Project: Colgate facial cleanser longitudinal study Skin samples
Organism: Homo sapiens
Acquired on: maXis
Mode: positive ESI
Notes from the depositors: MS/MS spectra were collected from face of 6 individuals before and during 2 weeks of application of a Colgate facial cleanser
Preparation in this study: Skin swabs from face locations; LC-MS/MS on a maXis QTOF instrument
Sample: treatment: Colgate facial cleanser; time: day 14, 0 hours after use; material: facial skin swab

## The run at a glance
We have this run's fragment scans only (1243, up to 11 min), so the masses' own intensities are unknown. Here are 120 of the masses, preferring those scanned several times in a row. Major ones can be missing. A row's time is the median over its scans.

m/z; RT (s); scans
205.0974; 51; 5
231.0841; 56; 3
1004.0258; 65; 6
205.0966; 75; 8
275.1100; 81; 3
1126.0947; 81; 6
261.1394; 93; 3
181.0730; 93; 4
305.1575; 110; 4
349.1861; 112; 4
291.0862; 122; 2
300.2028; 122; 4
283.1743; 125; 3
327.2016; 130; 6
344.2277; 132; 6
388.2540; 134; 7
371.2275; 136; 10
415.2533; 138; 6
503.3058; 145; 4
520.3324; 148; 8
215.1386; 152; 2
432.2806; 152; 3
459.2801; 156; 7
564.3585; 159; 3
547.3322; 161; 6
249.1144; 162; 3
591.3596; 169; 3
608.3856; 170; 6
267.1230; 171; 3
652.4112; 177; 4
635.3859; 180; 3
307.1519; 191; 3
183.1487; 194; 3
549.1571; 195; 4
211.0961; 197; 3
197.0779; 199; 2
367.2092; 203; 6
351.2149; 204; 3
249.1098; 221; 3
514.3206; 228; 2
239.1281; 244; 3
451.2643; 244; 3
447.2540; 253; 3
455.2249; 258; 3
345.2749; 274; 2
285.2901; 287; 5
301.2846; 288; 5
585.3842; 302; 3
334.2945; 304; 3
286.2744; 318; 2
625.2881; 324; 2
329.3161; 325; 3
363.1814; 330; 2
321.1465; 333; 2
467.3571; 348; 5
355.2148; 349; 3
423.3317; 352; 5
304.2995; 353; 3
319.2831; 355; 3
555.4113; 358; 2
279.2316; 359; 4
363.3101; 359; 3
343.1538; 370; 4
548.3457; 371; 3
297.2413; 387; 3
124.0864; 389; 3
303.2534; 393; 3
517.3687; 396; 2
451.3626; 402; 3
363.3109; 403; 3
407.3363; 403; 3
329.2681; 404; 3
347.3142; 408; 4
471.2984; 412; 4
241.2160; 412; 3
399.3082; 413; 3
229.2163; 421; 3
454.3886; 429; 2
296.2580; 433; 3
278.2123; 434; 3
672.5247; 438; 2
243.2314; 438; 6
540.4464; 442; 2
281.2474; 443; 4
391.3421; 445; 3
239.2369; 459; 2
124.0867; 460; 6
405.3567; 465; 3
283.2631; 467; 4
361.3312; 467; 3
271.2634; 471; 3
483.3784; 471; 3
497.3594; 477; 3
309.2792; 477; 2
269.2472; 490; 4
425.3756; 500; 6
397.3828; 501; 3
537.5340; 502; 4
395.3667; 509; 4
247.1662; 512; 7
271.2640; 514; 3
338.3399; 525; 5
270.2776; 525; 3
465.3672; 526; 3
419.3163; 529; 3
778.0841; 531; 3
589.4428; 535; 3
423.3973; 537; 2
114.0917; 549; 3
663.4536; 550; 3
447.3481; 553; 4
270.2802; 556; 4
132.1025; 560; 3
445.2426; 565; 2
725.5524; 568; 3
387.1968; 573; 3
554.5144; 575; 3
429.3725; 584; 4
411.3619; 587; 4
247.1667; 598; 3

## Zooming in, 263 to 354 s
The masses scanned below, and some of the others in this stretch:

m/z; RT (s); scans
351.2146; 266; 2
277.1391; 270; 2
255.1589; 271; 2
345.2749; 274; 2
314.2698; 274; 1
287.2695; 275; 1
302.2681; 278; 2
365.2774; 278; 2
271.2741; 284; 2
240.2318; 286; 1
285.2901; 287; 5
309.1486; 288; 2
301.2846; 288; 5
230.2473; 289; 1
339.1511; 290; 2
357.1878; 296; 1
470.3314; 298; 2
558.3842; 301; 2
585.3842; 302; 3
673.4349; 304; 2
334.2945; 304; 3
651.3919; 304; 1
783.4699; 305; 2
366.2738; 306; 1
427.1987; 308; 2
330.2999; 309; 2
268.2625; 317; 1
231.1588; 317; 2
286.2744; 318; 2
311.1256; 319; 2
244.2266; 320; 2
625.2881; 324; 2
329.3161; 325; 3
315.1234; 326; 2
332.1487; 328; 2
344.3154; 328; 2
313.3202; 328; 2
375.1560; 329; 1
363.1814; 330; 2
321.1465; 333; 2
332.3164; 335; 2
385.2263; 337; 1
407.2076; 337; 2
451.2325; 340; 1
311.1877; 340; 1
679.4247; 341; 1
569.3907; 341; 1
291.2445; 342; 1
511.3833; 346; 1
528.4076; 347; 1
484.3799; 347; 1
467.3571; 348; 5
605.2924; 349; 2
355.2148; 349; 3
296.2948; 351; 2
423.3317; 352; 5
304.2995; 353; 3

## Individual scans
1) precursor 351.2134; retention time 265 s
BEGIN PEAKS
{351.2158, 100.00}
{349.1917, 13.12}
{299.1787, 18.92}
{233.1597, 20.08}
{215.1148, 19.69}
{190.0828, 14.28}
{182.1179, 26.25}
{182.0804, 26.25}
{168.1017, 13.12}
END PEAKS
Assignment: Best ion formula, uncertain: C20H31O5+. This scan alone may not settle the call.

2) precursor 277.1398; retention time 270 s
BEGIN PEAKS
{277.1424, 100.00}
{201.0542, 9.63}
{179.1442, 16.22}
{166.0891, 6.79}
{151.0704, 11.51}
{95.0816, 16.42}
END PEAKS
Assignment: Best ion formula, uncertain: C14H22NaO4+.

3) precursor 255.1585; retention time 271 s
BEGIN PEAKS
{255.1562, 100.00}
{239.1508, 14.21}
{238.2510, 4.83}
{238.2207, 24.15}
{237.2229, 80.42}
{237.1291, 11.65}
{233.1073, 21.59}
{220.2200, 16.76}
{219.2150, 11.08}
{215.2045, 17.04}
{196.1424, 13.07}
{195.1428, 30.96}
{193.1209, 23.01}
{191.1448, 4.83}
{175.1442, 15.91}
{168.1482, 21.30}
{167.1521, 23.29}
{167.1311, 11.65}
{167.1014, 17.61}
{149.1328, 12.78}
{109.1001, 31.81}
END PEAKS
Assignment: Neutral losses: C6H10O4 to 109.1001. Fragments with one fitting formula: 149.1328 C11H17+.

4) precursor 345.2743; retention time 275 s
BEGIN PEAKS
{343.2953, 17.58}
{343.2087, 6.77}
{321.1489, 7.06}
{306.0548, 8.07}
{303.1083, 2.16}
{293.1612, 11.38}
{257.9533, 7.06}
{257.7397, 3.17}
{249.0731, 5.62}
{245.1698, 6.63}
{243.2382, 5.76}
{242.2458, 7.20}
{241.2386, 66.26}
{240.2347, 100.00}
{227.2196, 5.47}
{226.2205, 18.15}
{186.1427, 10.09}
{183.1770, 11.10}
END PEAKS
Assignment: Ion formula C18H37N2O4+; adduct and structure open. This scan alone may not settle the call. Much of the strong signal is not assigned to this ion.

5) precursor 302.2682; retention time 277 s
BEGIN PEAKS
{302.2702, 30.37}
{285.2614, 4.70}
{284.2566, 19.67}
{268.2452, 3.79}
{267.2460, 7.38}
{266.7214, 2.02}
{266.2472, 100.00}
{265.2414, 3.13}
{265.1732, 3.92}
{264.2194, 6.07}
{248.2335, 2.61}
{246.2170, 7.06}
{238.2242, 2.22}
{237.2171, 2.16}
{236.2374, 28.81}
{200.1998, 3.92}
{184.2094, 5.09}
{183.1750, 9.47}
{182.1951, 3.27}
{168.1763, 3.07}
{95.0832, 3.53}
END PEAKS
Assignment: Tentatively the lipid SPB 17:1;O3 (C17H35NO3, [M+H]+).
Fragment ions: 183.1750 = C12H23O+; 236.2374 = C16H30N+; 266.2472 = C17H32NO+; 284.2566 = C17H34NO2+; 302.2702 = C17H36NO3+ (precursor)

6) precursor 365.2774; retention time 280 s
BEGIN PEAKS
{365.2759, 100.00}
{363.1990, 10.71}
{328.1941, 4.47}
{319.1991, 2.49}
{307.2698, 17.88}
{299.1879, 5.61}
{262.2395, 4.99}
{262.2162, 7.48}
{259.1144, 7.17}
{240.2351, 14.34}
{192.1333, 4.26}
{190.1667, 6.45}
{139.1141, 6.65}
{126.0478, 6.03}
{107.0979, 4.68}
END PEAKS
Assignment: Lauramidopropyl betaine, CCCCCCCCCCCC(=O)NCCC[N+](C)(C)CC(=O)[O-] or a close isomer (C19H38N2O3, [M+Na]+).

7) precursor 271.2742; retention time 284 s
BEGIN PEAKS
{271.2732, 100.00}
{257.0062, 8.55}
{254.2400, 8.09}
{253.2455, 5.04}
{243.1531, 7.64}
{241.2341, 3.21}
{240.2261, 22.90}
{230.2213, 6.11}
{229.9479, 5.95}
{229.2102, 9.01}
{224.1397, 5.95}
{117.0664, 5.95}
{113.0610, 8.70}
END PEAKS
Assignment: Best ion formula, uncertain: C16H35N2O+. This scan alone may not settle the call.

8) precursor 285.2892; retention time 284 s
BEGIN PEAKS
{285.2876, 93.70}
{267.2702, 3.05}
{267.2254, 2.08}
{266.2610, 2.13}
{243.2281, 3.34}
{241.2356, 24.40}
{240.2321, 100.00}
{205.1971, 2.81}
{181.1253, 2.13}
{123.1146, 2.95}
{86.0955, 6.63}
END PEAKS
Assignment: Likely formula C17H36N2O ([M+H]+, ion C17H37N2O+). This scan alone may not settle the call.
Fragment ions: 86.0955 = C5H12N+; 240.2321 = C15H30NO+; 285.2876 = C17H37N2O+ (precursor)
Possible structures for C17H36N2O [M+H]+ (probability): N-[3-(Dimethylamino)propyl]dodecanamide, CCCCCCCCCCCC(=O)NCCCN(C)C (0.09); N-[2-(dimethylamino)ethyl]tridecanamide, CCCCCCCCCCCCC(=O)NCCN(C)C (0.04); N-[3-(ethylamino)propyl]dodecanamide, CCCCCCCCCCCC(=O)NCCCNCC (0.03); not listed (0.84)

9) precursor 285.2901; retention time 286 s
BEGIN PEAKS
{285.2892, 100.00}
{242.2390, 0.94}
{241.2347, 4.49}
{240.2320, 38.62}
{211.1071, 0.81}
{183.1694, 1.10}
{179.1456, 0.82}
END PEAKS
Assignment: Likely formula C17H36N2O ([M+H]+, ion C17H37N2O+). This scan alone may not settle the call.
Fragment ions: 240.2320 = C15H30NO+; 285.2892 = C17H37N2O+ (precursor)
Possible structures for C17H36N2O [M+H]+ (probability): N-[3-(Dimethylamino)propyl]dodecanamide, CCCCCCCCCCCC(=O)NCCCN(C)C (0.09); N-[2-(dimethylamino)ethyl]tridecanamide, CCCCCCCCCCCCC(=O)NCCN(C)C (0.04); N-[3-(ethylamino)propyl]dodecanamide, CCCCCCCCCCCC(=O)NCCCNCC (0.03); not listed (0.84)

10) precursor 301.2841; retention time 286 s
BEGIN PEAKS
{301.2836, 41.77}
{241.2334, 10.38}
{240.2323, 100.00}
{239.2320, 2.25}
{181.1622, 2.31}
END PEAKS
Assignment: [M+H]+ of C17H36N2O2; probably lauramidopropyl dimethylamine oxide, CCCCCCCCCCCC(=O)NCCC[N+](C)(C)[O-] or a near isomer. Likely class: Fatty Acyls.
Fragment ions: 240.2323 = C15H30NO+; 301.2836 = C17H37N2O2+ (precursor)

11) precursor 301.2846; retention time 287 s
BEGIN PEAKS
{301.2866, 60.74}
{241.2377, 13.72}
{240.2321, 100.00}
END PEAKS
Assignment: [M+H]+ of C17H36N2O2; probably lauramidopropyl dimethylamine oxide, CCCCCCCCCCCC(=O)NCCC[N+](C)(C)[O-] or a near isomer. Likely class: Fatty Acyls.
Fragment ions: 240.2321 = C15H30NO+; 301.2866 = C17H37N2O2+ (precursor)

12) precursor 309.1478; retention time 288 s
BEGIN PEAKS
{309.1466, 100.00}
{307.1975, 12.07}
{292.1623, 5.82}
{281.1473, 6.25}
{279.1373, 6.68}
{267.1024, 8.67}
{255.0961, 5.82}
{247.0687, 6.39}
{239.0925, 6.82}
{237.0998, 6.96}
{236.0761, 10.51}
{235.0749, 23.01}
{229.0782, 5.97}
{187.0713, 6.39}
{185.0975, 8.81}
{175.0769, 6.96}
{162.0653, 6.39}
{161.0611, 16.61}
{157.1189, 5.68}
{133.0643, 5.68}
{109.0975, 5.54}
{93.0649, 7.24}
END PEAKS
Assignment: Best ion formula, uncertain: C20H21O3+.

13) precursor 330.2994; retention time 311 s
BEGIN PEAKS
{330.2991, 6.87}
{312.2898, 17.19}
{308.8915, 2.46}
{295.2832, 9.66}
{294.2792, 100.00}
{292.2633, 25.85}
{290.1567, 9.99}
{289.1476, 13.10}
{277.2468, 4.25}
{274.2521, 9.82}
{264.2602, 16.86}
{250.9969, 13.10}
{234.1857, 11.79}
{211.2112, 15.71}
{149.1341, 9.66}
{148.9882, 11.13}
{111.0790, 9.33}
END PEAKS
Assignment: Ion formula C19H40NO3+; adduct and structure open.
Fragment ions: 111.0790 = C7H11O+; 294.2792 = C19H36NO+; 312.2898 = C19H38NO2+; 330.2991 = C19H40NO3+ (precursor)
Possible structures for C19H39NO3 [M+H]+ (probability): Penaresidin A, CCC(C)C(O)CCCCCCCCCCC1NC(CO)C1O (0.17); Penaresidin B, CC(C)CC(O)CCCCCCCCCCC1NC(CO)C1O (0.04); 3,4-dihydroxy-N-pentadecylbutanamide, CCCCCCCCCCCCCCCNC(=O)CC(O)CO (0.04); CCCCCCCCCCCCCCC(O)CC(=O)NCCO (in silico) (0.03); not listed (0.72)

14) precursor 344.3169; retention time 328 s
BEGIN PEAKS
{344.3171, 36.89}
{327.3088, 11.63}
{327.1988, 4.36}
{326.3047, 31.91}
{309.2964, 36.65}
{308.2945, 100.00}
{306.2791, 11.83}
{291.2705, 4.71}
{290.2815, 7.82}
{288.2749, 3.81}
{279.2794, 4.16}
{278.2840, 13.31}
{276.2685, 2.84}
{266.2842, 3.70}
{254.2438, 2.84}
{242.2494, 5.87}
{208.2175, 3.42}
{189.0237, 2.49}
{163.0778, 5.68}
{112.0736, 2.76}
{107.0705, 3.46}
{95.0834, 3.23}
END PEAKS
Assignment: Likely formula C20H41NO3 ([M+H]+, ion C20H42NO3+).
Fragment ions: 242.2494 = C15H32NO+; 278.2840 = C19H36N+; 290.2815 = C20H36N+; 308.2945 = C20H38NO+; 326.3047 = C20H40NO2+; 344.3171 = C20H42NO3+ (precursor)

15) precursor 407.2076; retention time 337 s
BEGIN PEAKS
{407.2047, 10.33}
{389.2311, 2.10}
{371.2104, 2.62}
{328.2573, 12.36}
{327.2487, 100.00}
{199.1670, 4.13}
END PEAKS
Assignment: Likely formula C17H36O7S ([M+Na]+, ion C17H36NaO7S+). Likely class: Organic sulfuric acids and derivatives.
Fragment ions: 327.2487 = C17H36NaO4+; 407.2047 = C17H36NaO7S+ (precursor)
Possible structures for C17H36O7S [M+Na]+ (probability): 2-[2-(2-undecoxyethoxy)ethoxy]ethyl hydrogen sulfate, CCCCCCCCCCCOCCOCCOCCOS(=O)(=O)O (0.46); not listed (0.54)

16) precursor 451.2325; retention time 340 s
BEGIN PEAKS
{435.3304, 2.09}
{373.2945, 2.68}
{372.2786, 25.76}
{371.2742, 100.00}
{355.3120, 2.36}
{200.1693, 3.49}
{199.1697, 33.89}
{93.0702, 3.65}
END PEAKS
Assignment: Best ion formula, uncertain: C19H40NaO8S+. Likely class: Organic sulfuric acids and derivatives.
Fragment ions: 199.1697 = C12H23O2+; 371.2742 = C19H40NaO5+
Possible structures for C19H40O8S [M+Na]+ (probability): CCCCCCCCCCCOCCOCCOCCOCCOS(=O)(=O)O (0.46); not listed (0.54)

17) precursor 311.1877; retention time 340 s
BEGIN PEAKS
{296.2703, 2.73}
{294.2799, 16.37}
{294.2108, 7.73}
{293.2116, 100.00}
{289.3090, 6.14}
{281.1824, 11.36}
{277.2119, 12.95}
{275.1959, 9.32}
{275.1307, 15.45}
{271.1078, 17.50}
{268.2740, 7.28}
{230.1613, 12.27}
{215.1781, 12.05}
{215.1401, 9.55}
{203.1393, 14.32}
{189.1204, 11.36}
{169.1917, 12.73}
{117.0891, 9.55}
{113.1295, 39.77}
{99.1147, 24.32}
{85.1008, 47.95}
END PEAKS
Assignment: Best ion formula, uncertain: C14H31O5S+. Much of the strong signal is not assigned to this ion.

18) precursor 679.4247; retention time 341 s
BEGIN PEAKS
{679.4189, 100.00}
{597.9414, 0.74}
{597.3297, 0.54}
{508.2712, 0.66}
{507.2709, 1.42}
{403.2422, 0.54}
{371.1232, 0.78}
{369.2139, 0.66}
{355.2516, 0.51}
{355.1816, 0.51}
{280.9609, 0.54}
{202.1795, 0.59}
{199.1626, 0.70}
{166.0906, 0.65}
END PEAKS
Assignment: Ion formula C32H64NaO13+; adduct and structure open. This ion alone may not settle the call.

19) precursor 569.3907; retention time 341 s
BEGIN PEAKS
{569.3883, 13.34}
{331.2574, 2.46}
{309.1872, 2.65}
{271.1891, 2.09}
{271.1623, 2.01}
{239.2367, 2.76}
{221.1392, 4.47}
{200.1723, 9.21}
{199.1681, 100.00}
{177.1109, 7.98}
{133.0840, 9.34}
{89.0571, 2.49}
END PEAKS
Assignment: Best ion formula, uncertain: C28H57O11+. This ion alone may not settle the call.
Fragment ions: 177.1109 = C8H17O4+; 199.1681 = C12H23O2+; 221.1392 = C10H21O5+; 569.3883 = C28H57O11+ (precursor)

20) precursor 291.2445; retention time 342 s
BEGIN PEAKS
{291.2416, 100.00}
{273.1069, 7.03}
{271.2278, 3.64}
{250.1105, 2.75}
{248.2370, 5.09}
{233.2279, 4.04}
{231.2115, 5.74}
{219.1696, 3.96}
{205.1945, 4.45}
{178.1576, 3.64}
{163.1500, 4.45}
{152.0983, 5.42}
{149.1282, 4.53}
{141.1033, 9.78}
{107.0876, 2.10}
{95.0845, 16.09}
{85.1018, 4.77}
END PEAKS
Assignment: Likely formula C18H30N2O ([M+H]+, ion C18H31N2O+). This scan alone may not settle the call.
Fragment ions: 85.1018 = C6H13+; 95.0845 = C7H11+; 141.1033 = C7H13N2O+; 178.1576 = C12H20N+; 205.1945 = C15H25+; 231.2115 = C17H27+; 233.2279 = C17H29+; 248.2370 = C17H30N+; 291.2416 = C18H31N2O+ (precursor)

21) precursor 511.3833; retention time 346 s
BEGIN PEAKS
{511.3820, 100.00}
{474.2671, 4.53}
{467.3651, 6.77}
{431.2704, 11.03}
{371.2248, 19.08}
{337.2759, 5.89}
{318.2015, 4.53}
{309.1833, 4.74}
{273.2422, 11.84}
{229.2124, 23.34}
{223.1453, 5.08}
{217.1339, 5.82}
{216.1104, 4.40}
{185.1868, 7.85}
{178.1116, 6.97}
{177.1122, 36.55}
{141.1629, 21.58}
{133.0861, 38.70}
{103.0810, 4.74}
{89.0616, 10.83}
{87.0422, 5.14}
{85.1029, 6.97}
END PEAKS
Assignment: Likely formula C26H54O9 ([M+H]+, ion C26H55O9+). This scan alone may not settle the call.
Fragment ions: 133.0861 = C6H13O3+; 141.1629 = C10H21+; 177.1122 = C8H17O4+; 273.2422 = C16H33O3+; 371.2248 = C16H35O9+; 511.3820 = C26H55O9+ (precursor)
Possible structures for C26H54O9 [M+H]+ (probability): CCCCCCCCCCOCCOCCOCCOCCOCCOCCOCCOCCO (0.27); CCCCCCCCCCC(O)COCCOCCOCCOCCOCCOCCOCCO (0.07); CCCCCCC(CCC)OCCOCCOCCOCCOCCOCCOCCOCCO (0.04); CC(C)CCCCCCCOCCOCCOCCOCCOCCOCCOCCOCCO (0.03); not listed (0.59)

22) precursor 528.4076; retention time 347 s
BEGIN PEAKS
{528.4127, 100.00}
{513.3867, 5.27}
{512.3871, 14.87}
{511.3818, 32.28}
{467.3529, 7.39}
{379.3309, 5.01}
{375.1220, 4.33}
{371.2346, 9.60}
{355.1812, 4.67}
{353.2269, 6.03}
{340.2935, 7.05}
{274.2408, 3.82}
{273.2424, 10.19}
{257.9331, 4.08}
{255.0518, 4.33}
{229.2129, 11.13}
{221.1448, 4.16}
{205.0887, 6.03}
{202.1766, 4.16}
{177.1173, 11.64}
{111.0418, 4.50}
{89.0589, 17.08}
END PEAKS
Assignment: Appears at about the same time as scan 21, and together they fit one molecule, C26H54O9, as [M+H]+ there and [M+NH4]+ here. That would make the ion C26H58NO9+.

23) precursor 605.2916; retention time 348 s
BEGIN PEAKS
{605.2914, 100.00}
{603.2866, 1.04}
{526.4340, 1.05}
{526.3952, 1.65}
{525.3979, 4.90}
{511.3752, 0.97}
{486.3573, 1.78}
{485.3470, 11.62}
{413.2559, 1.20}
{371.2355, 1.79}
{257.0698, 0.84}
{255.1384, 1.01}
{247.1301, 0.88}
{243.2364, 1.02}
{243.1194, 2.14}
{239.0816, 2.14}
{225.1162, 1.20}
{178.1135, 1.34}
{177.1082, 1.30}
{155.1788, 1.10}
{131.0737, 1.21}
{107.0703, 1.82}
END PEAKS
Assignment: Fragments with one fitting formula: 155.1788 C11H23+, 107.0703 C4H11O3+.

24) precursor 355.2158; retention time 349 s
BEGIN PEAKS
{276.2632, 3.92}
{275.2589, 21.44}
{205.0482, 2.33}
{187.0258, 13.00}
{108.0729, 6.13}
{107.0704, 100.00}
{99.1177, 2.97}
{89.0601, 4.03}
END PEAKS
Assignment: [M+H]+ of C16H34O6S; probably 2-(2-dodecoxyethoxy)ethyl hydrogen sulfate, CCCCCCCCCCCCOCCOCCOS(=O)(=O)O or a near isomer. Likely class: Organic sulfuric acids and derivatives.
Fragment ions: 89.0601 = C4H9O2+; 107.0704 = C4H11O3+; 187.0258 = C4H11O6S+; 275.2589 = C16H35O3+

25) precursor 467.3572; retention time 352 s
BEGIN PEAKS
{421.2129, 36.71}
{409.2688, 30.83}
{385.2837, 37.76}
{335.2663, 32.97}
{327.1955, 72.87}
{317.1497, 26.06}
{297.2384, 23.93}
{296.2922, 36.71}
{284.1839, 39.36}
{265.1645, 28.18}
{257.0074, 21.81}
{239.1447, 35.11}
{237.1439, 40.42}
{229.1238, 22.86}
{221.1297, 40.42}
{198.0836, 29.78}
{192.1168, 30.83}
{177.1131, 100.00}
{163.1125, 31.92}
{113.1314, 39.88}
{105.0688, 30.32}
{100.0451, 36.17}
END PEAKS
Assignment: Fragments with one fitting formula: 163.1125 C11H15O+, 113.1314 C8H17+.

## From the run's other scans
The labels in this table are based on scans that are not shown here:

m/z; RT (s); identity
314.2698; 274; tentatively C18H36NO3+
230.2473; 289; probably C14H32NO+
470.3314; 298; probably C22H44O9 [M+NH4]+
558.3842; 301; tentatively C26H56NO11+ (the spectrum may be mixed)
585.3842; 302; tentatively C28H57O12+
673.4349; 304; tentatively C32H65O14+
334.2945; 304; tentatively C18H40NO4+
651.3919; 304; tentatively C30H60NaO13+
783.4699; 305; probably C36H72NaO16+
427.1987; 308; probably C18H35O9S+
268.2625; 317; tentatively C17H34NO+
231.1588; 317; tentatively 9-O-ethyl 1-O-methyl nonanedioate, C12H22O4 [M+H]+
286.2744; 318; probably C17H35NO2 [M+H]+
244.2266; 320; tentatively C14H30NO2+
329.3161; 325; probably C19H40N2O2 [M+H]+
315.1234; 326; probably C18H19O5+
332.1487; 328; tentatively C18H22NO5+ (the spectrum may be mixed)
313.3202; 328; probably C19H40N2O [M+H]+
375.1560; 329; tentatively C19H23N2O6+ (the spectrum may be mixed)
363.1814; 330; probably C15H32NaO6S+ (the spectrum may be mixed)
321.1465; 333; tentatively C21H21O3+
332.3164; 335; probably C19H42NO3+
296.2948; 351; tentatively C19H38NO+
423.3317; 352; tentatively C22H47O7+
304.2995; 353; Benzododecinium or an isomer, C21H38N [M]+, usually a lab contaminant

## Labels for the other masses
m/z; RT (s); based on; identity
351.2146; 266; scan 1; tentatively C20H31O5+
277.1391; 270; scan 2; tentatively C14H22NaO4+
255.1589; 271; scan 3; no label
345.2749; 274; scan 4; probably C18H37N2O4+ (the spectrum may be mixed)
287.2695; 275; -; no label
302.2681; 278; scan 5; tentatively SPB 17:1;O3, C17H35NO3 [M+H]+
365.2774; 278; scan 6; likely Lauramidopropyl betaine or an isomer, C19H38N2O3 [M+Na]+, usually a lab contaminant
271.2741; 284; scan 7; tentatively C16H35N2O+
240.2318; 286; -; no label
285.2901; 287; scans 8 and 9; probably C17H36N2O [M+H]+
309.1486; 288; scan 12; tentatively C20H21O3+
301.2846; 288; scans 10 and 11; likely lauramidopropyl dimethylamine oxide or an isomer, C17H36N2O2 [M+H]+, usually a lab contaminant
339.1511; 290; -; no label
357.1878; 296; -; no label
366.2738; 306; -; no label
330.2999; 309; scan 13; C19H40NO3+
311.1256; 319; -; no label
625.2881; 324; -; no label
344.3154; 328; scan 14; probably C20H41NO3 [M+H]+
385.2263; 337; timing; probably [M+H]+ of the molecule that gives 407.2076 (C17H36O7S)
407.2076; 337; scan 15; probably C17H36O7S [M+Na]+
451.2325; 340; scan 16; tentatively C19H40NaO8S+
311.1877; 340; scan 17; tentatively C14H31O5S+ (the spectrum may be mixed)
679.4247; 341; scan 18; probably C32H64NaO13+
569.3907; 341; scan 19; tentatively C28H57O11+
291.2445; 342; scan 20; probably C18H30N2O [M+H]+
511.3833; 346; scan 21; probably C26H54O9 [M+H]+
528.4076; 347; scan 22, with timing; probably [M+NH4]+ of the molecule that gives 511.3833 (C26H54O9)
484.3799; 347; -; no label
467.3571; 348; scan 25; no label
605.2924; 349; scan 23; no label
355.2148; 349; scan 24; likely 2-(2-dodecoxyethoxy)ethyl hydrogen sulfate or an isomer, C16H34O6S [M+H]+, usually a lab contaminant

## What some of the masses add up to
- At 337 s, 2 masses probably come from one molecule, C17H36O7S: 407.2076 [M+Na]+ and 385.2263 [M+H]+.
- At 346 s, 2 masses probably come from one molecule, C26H54O9: 511.3833 [M+H]+ and 528.4076 [M+NH4]+.